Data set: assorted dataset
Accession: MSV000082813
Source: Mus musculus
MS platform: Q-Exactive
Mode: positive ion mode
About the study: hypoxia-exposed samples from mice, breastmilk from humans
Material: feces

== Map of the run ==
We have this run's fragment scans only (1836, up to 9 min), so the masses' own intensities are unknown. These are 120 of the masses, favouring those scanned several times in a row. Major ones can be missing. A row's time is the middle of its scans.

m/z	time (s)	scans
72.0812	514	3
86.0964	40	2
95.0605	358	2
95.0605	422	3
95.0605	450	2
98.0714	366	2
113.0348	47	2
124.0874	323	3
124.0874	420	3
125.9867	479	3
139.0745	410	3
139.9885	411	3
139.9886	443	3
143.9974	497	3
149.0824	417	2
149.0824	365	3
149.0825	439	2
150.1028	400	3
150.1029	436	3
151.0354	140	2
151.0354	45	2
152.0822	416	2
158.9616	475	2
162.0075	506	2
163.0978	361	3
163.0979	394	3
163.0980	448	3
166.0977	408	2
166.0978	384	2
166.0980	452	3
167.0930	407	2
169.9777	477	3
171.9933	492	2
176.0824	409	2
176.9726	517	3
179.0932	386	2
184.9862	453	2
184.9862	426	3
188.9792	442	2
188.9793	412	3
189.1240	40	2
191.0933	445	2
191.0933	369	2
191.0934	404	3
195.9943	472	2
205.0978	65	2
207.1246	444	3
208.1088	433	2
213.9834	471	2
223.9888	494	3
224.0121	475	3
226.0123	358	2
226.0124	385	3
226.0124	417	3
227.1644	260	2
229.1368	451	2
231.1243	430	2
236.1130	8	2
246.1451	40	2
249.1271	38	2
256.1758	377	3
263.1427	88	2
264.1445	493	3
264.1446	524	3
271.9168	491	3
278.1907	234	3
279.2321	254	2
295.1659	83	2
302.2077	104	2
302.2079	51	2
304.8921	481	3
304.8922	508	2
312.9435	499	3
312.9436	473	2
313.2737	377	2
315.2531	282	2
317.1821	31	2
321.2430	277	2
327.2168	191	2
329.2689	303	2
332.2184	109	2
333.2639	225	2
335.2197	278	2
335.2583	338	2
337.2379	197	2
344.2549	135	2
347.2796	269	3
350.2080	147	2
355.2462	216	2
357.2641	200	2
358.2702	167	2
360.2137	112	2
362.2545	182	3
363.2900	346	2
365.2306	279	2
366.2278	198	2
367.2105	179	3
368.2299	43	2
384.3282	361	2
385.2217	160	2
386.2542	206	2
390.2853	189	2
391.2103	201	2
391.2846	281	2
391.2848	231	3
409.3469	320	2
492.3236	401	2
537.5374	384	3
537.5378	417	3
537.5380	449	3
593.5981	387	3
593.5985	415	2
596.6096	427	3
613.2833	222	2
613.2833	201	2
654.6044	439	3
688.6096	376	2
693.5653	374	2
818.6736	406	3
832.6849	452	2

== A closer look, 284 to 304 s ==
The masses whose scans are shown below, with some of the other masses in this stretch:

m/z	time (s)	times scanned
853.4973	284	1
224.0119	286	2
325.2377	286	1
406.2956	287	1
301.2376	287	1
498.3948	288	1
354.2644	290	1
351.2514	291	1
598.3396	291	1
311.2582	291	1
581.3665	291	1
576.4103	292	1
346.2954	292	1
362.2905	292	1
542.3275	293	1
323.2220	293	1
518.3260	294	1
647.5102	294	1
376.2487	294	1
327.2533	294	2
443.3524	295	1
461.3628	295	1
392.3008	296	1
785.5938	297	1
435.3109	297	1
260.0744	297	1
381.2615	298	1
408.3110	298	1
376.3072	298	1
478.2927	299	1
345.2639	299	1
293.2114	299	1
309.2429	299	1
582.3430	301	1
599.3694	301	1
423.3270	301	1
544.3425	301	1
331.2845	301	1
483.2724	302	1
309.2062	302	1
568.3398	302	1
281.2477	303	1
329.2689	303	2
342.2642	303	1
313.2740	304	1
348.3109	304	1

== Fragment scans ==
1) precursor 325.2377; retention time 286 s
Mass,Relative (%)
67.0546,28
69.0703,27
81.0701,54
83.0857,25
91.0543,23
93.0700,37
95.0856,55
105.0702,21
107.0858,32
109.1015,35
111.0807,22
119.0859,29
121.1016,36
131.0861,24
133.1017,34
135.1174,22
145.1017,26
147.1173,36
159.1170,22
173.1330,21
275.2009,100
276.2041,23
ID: The ion is C19H33O4+. Estimated probability 1.00.
Peak formulas, by exact mass: 67.0546 C5H7+ | 69.0703 C5H9+ | 81.0701 C6H9+ | 83.0857 C6H11+ | 91.0543 C7H7+ | 93.0700 C7H9+ | 95.0856 C7H11+ | 105.0702 C8H9+ | 107.0858 C8H11+ | 109.1015 C8H13+ | 111.0807 C7H11O+ | 119.0859 C9H11+ | 121.1016 C9H13+ | 131.0861 C10H11+ | 133.1017 C10H13+ | 135.1174 C10H15+ | 145.1017 C11H13+ | 147.1173 C11H15+ | 159.1170 C12H15+ | 173.1330 C13H17+ | 275.2009 C18H27O2+

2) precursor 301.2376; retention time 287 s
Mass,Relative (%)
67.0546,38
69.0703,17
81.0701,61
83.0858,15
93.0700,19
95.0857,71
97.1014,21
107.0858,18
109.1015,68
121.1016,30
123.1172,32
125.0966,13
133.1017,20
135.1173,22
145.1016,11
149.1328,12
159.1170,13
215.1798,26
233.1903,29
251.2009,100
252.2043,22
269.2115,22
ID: C17H33O4+; most likely C17H32O4 as [M+H]+. No structure assigned. Estimated probability 0.99. Class: Fatty Acyls.
Peak formulas, by exact mass: 67.0546 C5H7+ | 69.0703 C5H9+ | 81.0701 C6H9+ | 83.0858 C6H11+ | 93.0700 C7H9+ | 95.0857 C7H11+ | 97.1014 C7H13+ | 107.0858 C8H11+ | 109.1015 C8H13+ | 121.1016 C9H13+ | 123.1172 C9H15+ | 125.0966 C8H13O+ | 133.1017 C10H13+ | 135.1173 C10H15+ | 145.1016 C11H13+ | 149.1328 C11H17+ | 159.1170 C12H15+ | 215.1798 C16H23+ | 233.1903 C16H25O+ | 251.2009 C16H27O2+ | 269.2115 C16H29O3+ (CH4O lost)
Structure candidates for C17H32O4 [M+H]+, most likely first: methyl 16-hydroxy-9-oxohexadecanoate, COC(=O)CCCCCCCC(=O)CCCCCCCO, p=0.49 | methyl 16-hydroxy-8-oxohexadecanoate, COC(=O)CCCCCCC(=O)CCCCCCCCO, p=0.05 | not listed, p=0.46

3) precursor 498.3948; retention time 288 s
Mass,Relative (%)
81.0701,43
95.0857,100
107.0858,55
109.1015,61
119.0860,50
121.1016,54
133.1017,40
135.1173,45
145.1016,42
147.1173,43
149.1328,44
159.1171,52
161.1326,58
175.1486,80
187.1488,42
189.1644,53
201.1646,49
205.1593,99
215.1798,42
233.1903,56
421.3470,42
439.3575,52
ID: The ion is C32H52NO3+. Estimated probability 0.97.
Peak formulas, by exact mass: 81.0701 C6H9+ | 95.0857 C7H11+ | 107.0858 C8H11+ | 109.1015 C8H13+ | 119.0860 C9H11+ | 121.1016 C9H13+ | 133.1017 C10H13+ | 135.1173 C10H15+ | 145.1016 C11H13+ | 147.1173 C11H15+ | 149.1328 C11H17+ | 159.1171 C12H15+ | 161.1326 C12H17+ | 175.1486 C13H19+ | 187.1488 C14H19+ | 189.1644 C14H21+ | 201.1646 C15H21+ | 205.1593 C14H21O+ | 215.1798 C16H23+ | 233.1903 C16H25O+ | 421.3470 C30H45O+ (C2H7NO2 lost) | 439.3575 C30H47O2+ (C2H5NO lost)

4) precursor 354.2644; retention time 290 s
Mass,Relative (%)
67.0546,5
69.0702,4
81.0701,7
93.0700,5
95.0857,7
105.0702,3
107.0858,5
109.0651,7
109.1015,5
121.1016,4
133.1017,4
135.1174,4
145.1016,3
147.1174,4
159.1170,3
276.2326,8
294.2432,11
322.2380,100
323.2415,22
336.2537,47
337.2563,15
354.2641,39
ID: The ion is C20H36NO4+. Estimated probability 1.00.
Peak formulas, by exact mass: 67.0546 C5H7+ | 81.0701 C6H9+ | 93.0700 C7H9+ | 95.0857 C7H11+ | 107.0858 C8H11+ | 109.0651 C7H9O+ | 109.1015 C8H13+ | 121.1016 C9H13+ | 133.1017 C10H13+ | 147.1174 C11H15+ | 276.2326 C18H30NO+ (C2H6O3 lost) | 294.2432 C18H32NO2+ (C2H4O2 lost) | 322.2380 C19H32NO3+ (CH4O lost) | 336.2537 C20H34NO3+ (H2O lost) | 354.2641 C20H36NO4+ precursor

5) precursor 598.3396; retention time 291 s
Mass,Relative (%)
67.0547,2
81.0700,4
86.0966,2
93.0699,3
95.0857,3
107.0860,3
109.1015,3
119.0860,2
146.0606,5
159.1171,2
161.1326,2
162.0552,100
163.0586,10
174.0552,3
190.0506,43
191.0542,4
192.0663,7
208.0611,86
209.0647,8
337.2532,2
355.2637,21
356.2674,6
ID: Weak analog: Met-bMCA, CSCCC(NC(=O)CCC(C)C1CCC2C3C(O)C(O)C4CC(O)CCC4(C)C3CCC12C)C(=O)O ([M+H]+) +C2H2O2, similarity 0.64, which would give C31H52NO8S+.

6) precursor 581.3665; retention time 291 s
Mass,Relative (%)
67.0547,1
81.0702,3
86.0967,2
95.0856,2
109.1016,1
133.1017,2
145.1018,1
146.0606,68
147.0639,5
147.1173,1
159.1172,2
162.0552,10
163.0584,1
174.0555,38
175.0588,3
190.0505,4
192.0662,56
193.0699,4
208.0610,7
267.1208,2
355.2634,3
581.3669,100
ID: The ion is C30H54NaO9+. This ion alone may not settle the call. Some main peaks are unassigned, so the spectrum may be mixed.

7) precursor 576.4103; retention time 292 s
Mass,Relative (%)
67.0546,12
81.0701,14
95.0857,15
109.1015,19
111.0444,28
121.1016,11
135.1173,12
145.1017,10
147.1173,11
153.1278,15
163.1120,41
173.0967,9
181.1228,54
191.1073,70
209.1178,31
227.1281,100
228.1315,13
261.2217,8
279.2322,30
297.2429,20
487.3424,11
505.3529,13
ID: C30H58NO9+; most likely C30H54O9 as [M+NH4]+. No structure assigned. Estimated probability 0.98.
Peak formulas, by exact mass: 67.0546 C5H7+ | 81.0701 C6H9+ | 95.0857 C7H11+ | 109.1015 C8H13+ | 111.0444 C6H7O2+ | 121.1016 C9H13+ | 135.1173 C10H15+ | 145.1017 C11H13+ | 147.1173 C11H15+ | 153.1278 C10H17O+ | 163.1120 C11H15O+ | 173.0967 C12H13O+ | 181.1228 C11H17O2+ | 191.1073 C12H15O2+ | 209.1178 C12H17O3+ | 227.1281 C12H19O4+ | 261.2217 C18H29O+ | 279.2322 C18H31O2+ | 297.2429 C18H33O3+ | 487.3424 C30H47O5+ | 505.3529 C30H49O6+

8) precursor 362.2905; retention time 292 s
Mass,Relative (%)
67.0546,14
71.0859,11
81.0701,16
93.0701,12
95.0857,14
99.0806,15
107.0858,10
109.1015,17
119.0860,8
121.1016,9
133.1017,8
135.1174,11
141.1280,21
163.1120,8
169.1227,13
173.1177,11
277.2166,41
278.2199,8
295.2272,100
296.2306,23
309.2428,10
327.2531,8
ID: C19H40NO5+; most likely C19H36O5 as [M+NH4]+. No structure assigned. Estimated probability 0.99. Class: Fatty Acyls.
Peak formulas, by exact mass: 67.0546 C5H7+ | 71.0859 C5H11+ | 81.0701 C6H9+ | 93.0701 C7H9+ | 95.0857 C7H11+ | 99.0806 C6H11O+ | 107.0858 C8H11+ | 109.1015 C8H13+ | 119.0860 C9H11+ | 121.1016 C9H13+ | 133.1017 C10H13+ | 135.1174 C10H15+ | 141.1280 C9H17O+ | 163.1120 C11H15O+ | 169.1227 C10H17O2+ | 173.1177 C9H17O3+ | 277.2166 C18H29O2+ | 295.2272 C18H31O3+ | 309.2428 C19H33O3+ (2 H2O + NH3 lost) | 327.2531 C19H35O4+ (H2O + NH3 lost)

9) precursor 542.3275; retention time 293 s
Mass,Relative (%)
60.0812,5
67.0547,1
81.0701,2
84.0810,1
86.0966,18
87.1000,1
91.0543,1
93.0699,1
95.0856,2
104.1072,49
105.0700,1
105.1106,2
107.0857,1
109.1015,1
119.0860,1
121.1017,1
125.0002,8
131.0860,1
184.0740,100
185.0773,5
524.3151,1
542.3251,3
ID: lysophosphatidylcholine; LPC 20:5; C28H48NO7P; [M+H]+.
Peak formulas, by exact mass: 60.0812 C3H10N+ | 86.0966 C5H12N+ | 104.1072 C5H14NO+ | 125.0002 C2H6O4P+ | 184.0740 C5H15NO4P+ | 542.3251 C28H49NO7P+ precursor

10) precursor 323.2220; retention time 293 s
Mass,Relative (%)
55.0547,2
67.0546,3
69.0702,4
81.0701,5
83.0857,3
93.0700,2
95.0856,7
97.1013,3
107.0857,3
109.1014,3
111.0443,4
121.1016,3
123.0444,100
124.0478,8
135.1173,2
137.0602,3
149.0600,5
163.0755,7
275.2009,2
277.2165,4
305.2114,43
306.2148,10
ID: The ion is C19H31O4+. Estimated probability 1.00.
Peak formulas, by exact mass: 81.0701 C6H9+ | 95.0856 C7H11+ | 123.0444 C7H7O2+ | 149.0600 C9H9O2+ | 163.0755 C10H11O2+ | 277.2165 C18H29O2+ (CH2O2 lost) | 305.2114 C19H29O3+ (H2O lost)

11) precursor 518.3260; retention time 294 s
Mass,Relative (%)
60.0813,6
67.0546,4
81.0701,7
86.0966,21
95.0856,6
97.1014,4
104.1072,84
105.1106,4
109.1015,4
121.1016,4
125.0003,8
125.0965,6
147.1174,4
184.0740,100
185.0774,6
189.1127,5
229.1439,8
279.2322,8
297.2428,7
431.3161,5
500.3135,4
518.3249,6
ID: Fragments are those of a lysophosphatidylcholine. Mass fits LPC 18:3, C26H48NO7P, as [M+H]+.
Peak formulas, by exact mass: 60.0813 C3H10N+ | 81.0701 C6H9+ | 86.0966 C5H12N+ | 95.0856 C7H11+ | 97.1014 C7H13+ | 104.1072 C5H14NO+ | 109.1015 C8H13+ | 125.0003 C2H6O4P+ | 125.0965 C8H13O+ | 147.1174 C11H15+ | 184.0740 C5H15NO4P+ | 189.1127 C9H17O4+ | 229.1439 C12H21O4+ | 279.2322 C18H31O2+ | 297.2428 C18H33O3+ | 518.3249 C26H49NO7P+ precursor

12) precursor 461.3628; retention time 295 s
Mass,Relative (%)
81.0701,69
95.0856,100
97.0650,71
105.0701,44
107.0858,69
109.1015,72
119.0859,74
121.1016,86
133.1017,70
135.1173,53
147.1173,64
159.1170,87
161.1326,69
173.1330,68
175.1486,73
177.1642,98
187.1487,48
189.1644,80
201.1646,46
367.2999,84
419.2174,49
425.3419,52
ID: Level 3: related to the [M+H-H2O]+ ion of Panaxatriol, CC1(C)CCCC(C)(C2CCC3(C)C2C(O)CC2C4(C)CCC(O)C(C)(C)C4C(O)CC23C)O1, with +O -CH2 (+1.9793 Da). That gives C29H49O4+. The formula is firmer than the structure.
Peak formulas, by exact mass: 81.0701 C6H9+ | 95.0856 C7H11+ | 97.0650 C6H9O+ | 105.0701 C8H9+ | 107.0858 C8H11+ | 109.1015 C8H13+ | 119.0859 C9H11+ | 121.1016 C9H13+ | 133.1017 C10H13+ | 135.1173 C10H15+ | 147.1173 C11H15+ | 159.1170 C12H15+ | 161.1326 C12H17+ | 173.1330 C13H17+ | 175.1486 C13H19+ | 177.1642 C13H21+ | 187.1487 C14H19+ | 189.1644 C14H21+ | 201.1646 C15H21+ | 425.3419 C29H45O2+ (2 H2O lost)

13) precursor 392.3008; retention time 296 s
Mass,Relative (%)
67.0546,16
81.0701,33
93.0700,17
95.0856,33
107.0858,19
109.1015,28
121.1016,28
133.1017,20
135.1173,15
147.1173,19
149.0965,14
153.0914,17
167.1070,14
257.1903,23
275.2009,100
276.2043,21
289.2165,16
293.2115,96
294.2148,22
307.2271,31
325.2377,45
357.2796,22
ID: C20H42NO6+; most likely C20H38O6 as [M+NH4]+. No structure assigned. Estimated probability 0.98. Class: Fatty Acyls.
Peak formulas, by exact mass: 67.0546 C5H7+ | 81.0701 C6H9+ | 93.0700 C7H9+ | 95.0856 C7H11+ | 107.0858 C8H11+ | 109.1015 C8H13+ | 121.1016 C9H13+ | 133.1017 C10H13+ | 135.1173 C10H15+ | 147.1173 C11H15+ | 149.0965 C10H13O+ | 153.0914 C9H13O2+ | 167.1070 C10H15O2+ | 275.2009 C18H27O2+ | 289.2165 C19H29O2+ | 293.2115 C18H29O3+ | 307.2271 C19H31O3+ | 325.2377 C19H33O4+
Structure candidates for C20H38O6 [M+NH4]+, most likely first: Dimethyl (+/-)-phloionate, COC(=O)CCCCCCCC(O)C(O)CCCCCCCC(=O)OC, p=0.20 | not listed, p=0.80

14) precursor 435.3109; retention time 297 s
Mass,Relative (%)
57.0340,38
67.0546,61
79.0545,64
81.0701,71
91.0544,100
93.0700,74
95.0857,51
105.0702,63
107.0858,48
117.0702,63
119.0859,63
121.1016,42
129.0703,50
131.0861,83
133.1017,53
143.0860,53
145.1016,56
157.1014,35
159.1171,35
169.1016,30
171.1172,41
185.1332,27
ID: Tentative composition C26H43O5+. Estimated probability 0.79.
Peak formulas, by exact mass: 57.0340 C3H5O+ | 67.0546 C5H7+ | 79.0545 C6H7+ | 81.0701 C6H9+ | 91.0544 C7H7+ | 93.0700 C7H9+ | 95.0857 C7H11+ | 105.0702 C8H9+ | 107.0858 C8H11+ | 117.0702 C9H9+ | 119.0859 C9H11+ | 121.1016 C9H13+ | 129.0703 C10H9+ | 131.0861 C10H11+ | 133.1017 C10H13+ | 143.0860 C11H11+ | 145.1016 C11H13+ | 157.1014 C12H13+ | 159.1171 C12H15+ | 169.1016 C13H13+ | 171.1172 C13H15+ | 185.1332 C14H17+

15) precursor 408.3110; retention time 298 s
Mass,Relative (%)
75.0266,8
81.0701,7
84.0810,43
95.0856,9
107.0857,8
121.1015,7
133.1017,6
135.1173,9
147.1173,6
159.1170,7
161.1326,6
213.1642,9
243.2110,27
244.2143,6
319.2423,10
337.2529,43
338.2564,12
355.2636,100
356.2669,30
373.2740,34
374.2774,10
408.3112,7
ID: The ion is C24H42NO4+. Estimated probability 1.00.
Peak formulas, by exact mass: 81.0701 C6H9+ | 95.0856 C7H11+ | 107.0857 C8H11+ | 121.1015 C9H13+ | 133.1017 C10H13+ | 135.1173 C10H15+ | 147.1173 C11H15+ | 159.1170 C12H15+ | 161.1326 C12H17+ | 213.1642 C16H21+ | 243.2110 C18H27+ | 319.2423 C24H31+ | 337.2529 C24H33O+ | 355.2636 C24H35O2+ (2 H2O + NH3 lost) | 373.2740 C24H37O3+ (H2O + NH3 lost) | 408.3112 C24H42NO4+ precursor

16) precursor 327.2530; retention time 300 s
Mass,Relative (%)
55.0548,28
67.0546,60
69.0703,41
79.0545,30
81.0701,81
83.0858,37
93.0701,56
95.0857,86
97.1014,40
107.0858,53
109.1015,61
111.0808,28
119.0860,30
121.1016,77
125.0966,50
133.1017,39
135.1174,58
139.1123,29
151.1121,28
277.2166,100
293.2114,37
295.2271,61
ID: Appears at about the same time as scan 8, and the two masses fit one molecule, C19H36O5, as [M+NH4]+ there and [M+H-H2O]+ here. That would make the ion C19H35O4+.
Peak formulas, by exact mass: 55.0548 C4H7+ | 67.0546 C5H7+ | 69.0703 C5H9+ | 79.0545 C6H7+ | 81.0701 C6H9+ | 83.0858 C6H11+ | 93.0701 C7H9+ | 95.0857 C7H11+ | 97.1014 C7H13+ | 107.0858 C8H11+ | 109.1015 C8H13+ | 111.0808 C7H11O+ | 119.0860 C9H11+ | 121.1016 C9H13+ | 125.0966 C8H13O+ | 133.1017 C10H13+ | 135.1174 C10H15+ | 139.1123 C9H15O+ | 151.1121 C10H15O+ | 277.2166 C18H29O2+ | 295.2271 C18H31O3+ (CH4O lost)

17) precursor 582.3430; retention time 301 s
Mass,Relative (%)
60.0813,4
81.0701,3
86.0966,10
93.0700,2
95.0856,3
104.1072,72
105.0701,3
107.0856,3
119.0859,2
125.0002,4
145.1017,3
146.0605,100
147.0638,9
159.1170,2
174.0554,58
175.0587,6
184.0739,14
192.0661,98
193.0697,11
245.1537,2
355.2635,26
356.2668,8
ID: C34H48NO7+; most likely C34H47NO7 as [M+H]+. No structure assigned. Estimated probability 0.93. Class: Steroids and steroid derivatives.
Peak formulas, by exact mass: 86.0966 C5H12N+ | 104.1072 C5H14NO+ | 146.0605 C9H8NO+ | 174.0554 C10H8NO2+ | 192.0661 C10H10NO3+ | 355.2635 C24H35O2+
Structure candidates for C34H47NO7 [M+H]+, most likely first: CC(CCC(=O)O)C1CCC2C3C(O)CC4CC(OC(=O)CC5C(=O)Nc6ccccc65)CCC4(C)C3CC(O)C12C (in silico), p=0.17 | not listed, p=0.83

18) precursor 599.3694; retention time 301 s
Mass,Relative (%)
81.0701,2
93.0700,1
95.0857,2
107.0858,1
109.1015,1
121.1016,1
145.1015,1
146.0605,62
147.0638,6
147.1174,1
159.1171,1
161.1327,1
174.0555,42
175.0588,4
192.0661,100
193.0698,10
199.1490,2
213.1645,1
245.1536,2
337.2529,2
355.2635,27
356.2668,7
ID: Elutes with scan 17, and together they fit one molecule, C34H47NO7, as [M+H]+ there and [M+NH4]+ here. That would make the ion C34H51N2O7+.
Peak formulas, by exact mass: 146.0605 C9H8NO+ | 174.0555 C10H8NO2+ | 192.0661 C10H10NO3+ | 355.2635 C24H35O2+
Structure candidates for C34H47NO7 [M+NH4]+, most likely first: CC(CCC(=O)O)C1CCC2C3C(O)CC4CC(OC(=O)CC5C(=O)Nc6ccccc65)CCC4(C)C3CC(O)C12C (in silico), p=0.15 | not listed, p=0.85

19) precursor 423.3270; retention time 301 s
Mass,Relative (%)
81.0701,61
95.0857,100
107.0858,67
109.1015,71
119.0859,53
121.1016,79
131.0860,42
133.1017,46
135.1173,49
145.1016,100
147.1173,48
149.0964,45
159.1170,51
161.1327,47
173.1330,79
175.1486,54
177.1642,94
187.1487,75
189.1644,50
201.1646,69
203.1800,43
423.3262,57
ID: The ion is C29H43O2+. Estimated probability 1.00.
Peak formulas, by exact mass: 81.0701 C6H9+ | 95.0857 C7H11+ | 107.0858 C8H11+ | 109.1015 C8H13+ | 119.0859 C9H11+ | 121.1016 C9H13+ | 131.0860 C10H11+ | 133.1017 C10H13+ | 135.1173 C10H15+ | 145.1016 C11H13+ | 147.1173 C11H15+ | 149.0964 C10H13O+ | 159.1170 C12H15+ | 161.1327 C12H17+ | 173.1330 C13H17+ | 175.1486 C13H19+ | 177.1642 C13H21+ | 187.1487 C14H19+ | 189.1644 C14H21+ | 201.1646 C15H21+ | 203.1800 C15H23+ | 423.3262 C29H43O2+ precursor

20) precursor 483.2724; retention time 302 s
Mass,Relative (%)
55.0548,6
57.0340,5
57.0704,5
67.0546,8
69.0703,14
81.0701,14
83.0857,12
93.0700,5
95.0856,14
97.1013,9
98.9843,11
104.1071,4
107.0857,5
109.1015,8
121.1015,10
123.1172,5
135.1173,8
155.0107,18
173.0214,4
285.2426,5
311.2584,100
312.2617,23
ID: C22H44O9P+; most likely C22H43O9P as [M+H]+. No structure assigned. Estimated probability 0.94. Class: Glycerophospholipids.
Peak formulas, by exact mass: 55.0548 C4H7+ | 57.0340 C3H5O+ | 57.0704 C4H9+ | 67.0546 C5H7+ | 69.0703 C5H9+ | 81.0701 C6H9+ | 83.0857 C6H11+ | 93.0700 C7H9+ | 95.0856 C7H11+ | 97.1013 C7H13+ | 98.9843 H4O4P+ | 107.0857 C8H11+ | 109.1015 C8H13+ | 121.1015 C9H13+ | 123.1172 C9H15+ | 135.1173 C10H15+ | 155.0107 C3H8O5P+ | 173.0214 C3H10O6P+ | 285.2426 C17H33O3+ | 311.2584 C19H35O3+

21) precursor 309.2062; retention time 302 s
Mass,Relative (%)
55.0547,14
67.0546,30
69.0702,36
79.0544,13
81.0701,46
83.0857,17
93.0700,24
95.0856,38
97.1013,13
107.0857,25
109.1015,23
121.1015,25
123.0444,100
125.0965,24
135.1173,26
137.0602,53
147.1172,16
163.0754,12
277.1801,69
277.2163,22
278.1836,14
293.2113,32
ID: The ion is C18H29O4+. Estimated probability 0.99.
Peak formulas, by exact mass: 55.0547 C4H7+ | 67.0546 C5H7+ | 69.0702 C5H9+ | 79.0544 C6H7+ | 81.0701 C6H9+ | 83.0857 C6H11+ | 93.0700 C7H9+ | 95.0856 C7H11+ | 97.1013 C7H13+ | 107.0857 C8H11+ | 109.1015 C8H13+ | 121.1015 C9H13+ | 123.0444 C7H7O2+ | 125.0965 C8H13O+ | 135.1173 C10H15+ | 137.0602 C8H9O2+ | 147.1172 C11H15+ | 163.0754 C10H11O2+ | 277.1801 C17H25O3+ (CH4O lost)

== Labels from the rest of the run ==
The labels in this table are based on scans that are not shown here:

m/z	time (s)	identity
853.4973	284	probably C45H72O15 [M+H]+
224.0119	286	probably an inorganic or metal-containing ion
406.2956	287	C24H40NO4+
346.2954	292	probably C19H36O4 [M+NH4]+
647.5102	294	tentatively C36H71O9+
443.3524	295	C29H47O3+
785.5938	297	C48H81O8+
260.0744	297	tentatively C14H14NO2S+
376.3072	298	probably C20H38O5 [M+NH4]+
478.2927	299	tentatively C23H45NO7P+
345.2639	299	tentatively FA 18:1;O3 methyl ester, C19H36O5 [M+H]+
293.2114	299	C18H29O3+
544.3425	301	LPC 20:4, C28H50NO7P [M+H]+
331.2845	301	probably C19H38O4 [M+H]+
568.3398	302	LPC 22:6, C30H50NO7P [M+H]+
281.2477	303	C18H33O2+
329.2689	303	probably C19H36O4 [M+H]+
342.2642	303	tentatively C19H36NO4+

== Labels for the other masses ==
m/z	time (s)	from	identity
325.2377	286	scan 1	C19H33O4+
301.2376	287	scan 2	probably C17H32O4 [M+H]+
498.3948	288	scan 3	C32H52NO3+
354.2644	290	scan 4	C20H36NO4+
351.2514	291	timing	probably [M+Na]+ of the molecule that gives 346.2954 (C19H36O4)
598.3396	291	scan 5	no label
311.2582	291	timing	probably [M+H-H2O]+ of the molecule that gives 346.2954 (C19H36O4)
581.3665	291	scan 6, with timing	probably [M+Na]+ of the molecule that gives 576.4103 (C30H54O9)
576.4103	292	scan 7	probably C30H54O9 [M+NH4]+
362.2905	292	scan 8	probably C19H36O5 [M+NH4]+
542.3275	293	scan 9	LPC 20:5, C28H48NO7P [M+H]+
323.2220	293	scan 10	C19H31O4+
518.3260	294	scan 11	LPC 18:3, C26H48NO7P [M+H]+
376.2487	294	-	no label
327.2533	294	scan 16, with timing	probably [M+H-H2O]+ of the molecule that gives 362.2905 (C19H36O5)
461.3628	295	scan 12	C29H49O4+
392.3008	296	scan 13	probably C20H38O6 [M+NH4]+
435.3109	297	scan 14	tentatively C26H43O5+
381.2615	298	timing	probably [M+Na]+ of the molecule that gives 376.3072 (C20H38O5)
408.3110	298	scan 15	C24H42NO4+
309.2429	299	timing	probably [M+H-2H2O]+ of the molecule that gives 345.2639 (tentatively FA 18:1;O3 methyl ester)
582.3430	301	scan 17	probably C34H47NO7 [M+H]+
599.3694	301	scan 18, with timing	probably [M+NH4]+ of the molecule that gives 582.3430 (C34H47NO7)
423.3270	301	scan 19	C29H43O2+
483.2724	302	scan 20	probably C22H43O9P [M+H]+
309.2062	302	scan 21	C18H29O4+
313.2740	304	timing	probably [M+H-H2O]+ of the molecule that gives 331.2845 (C19H38O4)
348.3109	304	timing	probably [M+NH4]+ of the molecule that gives 331.2845 (C19H38O4)

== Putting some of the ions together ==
- At 292 s, 2 masses probably come from one molecule, C30H54O9: 576.4103 [M+NH4]+ and 581.3665 [M+Na]+.
- At 292 s, 3 masses probably come from one molecule, C19H36O4: 346.2954 [M+NH4]+, 351.2514 [M+Na]+ and 311.2582 [M+H-H2O]+.
- At 292 s, 2 masses probably come from one molecule, C19H36O5: 362.2905 [M+NH4]+ and 327.2533 [M+H-H2O]+.
- At 298 s, 2 masses probably come from one molecule, C20H38O5: 376.3072 [M+NH4]+ and 381.2615 [M+Na]+.
- At 299 s, 2 masses probably come from one molecule, tentatively FA 18:1;O3 methyl ester (C19H36O5): 345.2639 [M+H]+ and 309.2429 [M+H-2H2O]+.
- At 301 s, 2 masses probably come from one molecule, C34H47NO7: 582.3430 [M+H]+ and 599.3694 [M+NH4]+.
- At 301 s, 3 masses probably come from one molecule, C19H38O4: 331.2845 [M+H]+, 348.3109 [M+NH4]+ and 313.2740 [M+H-H2O]+.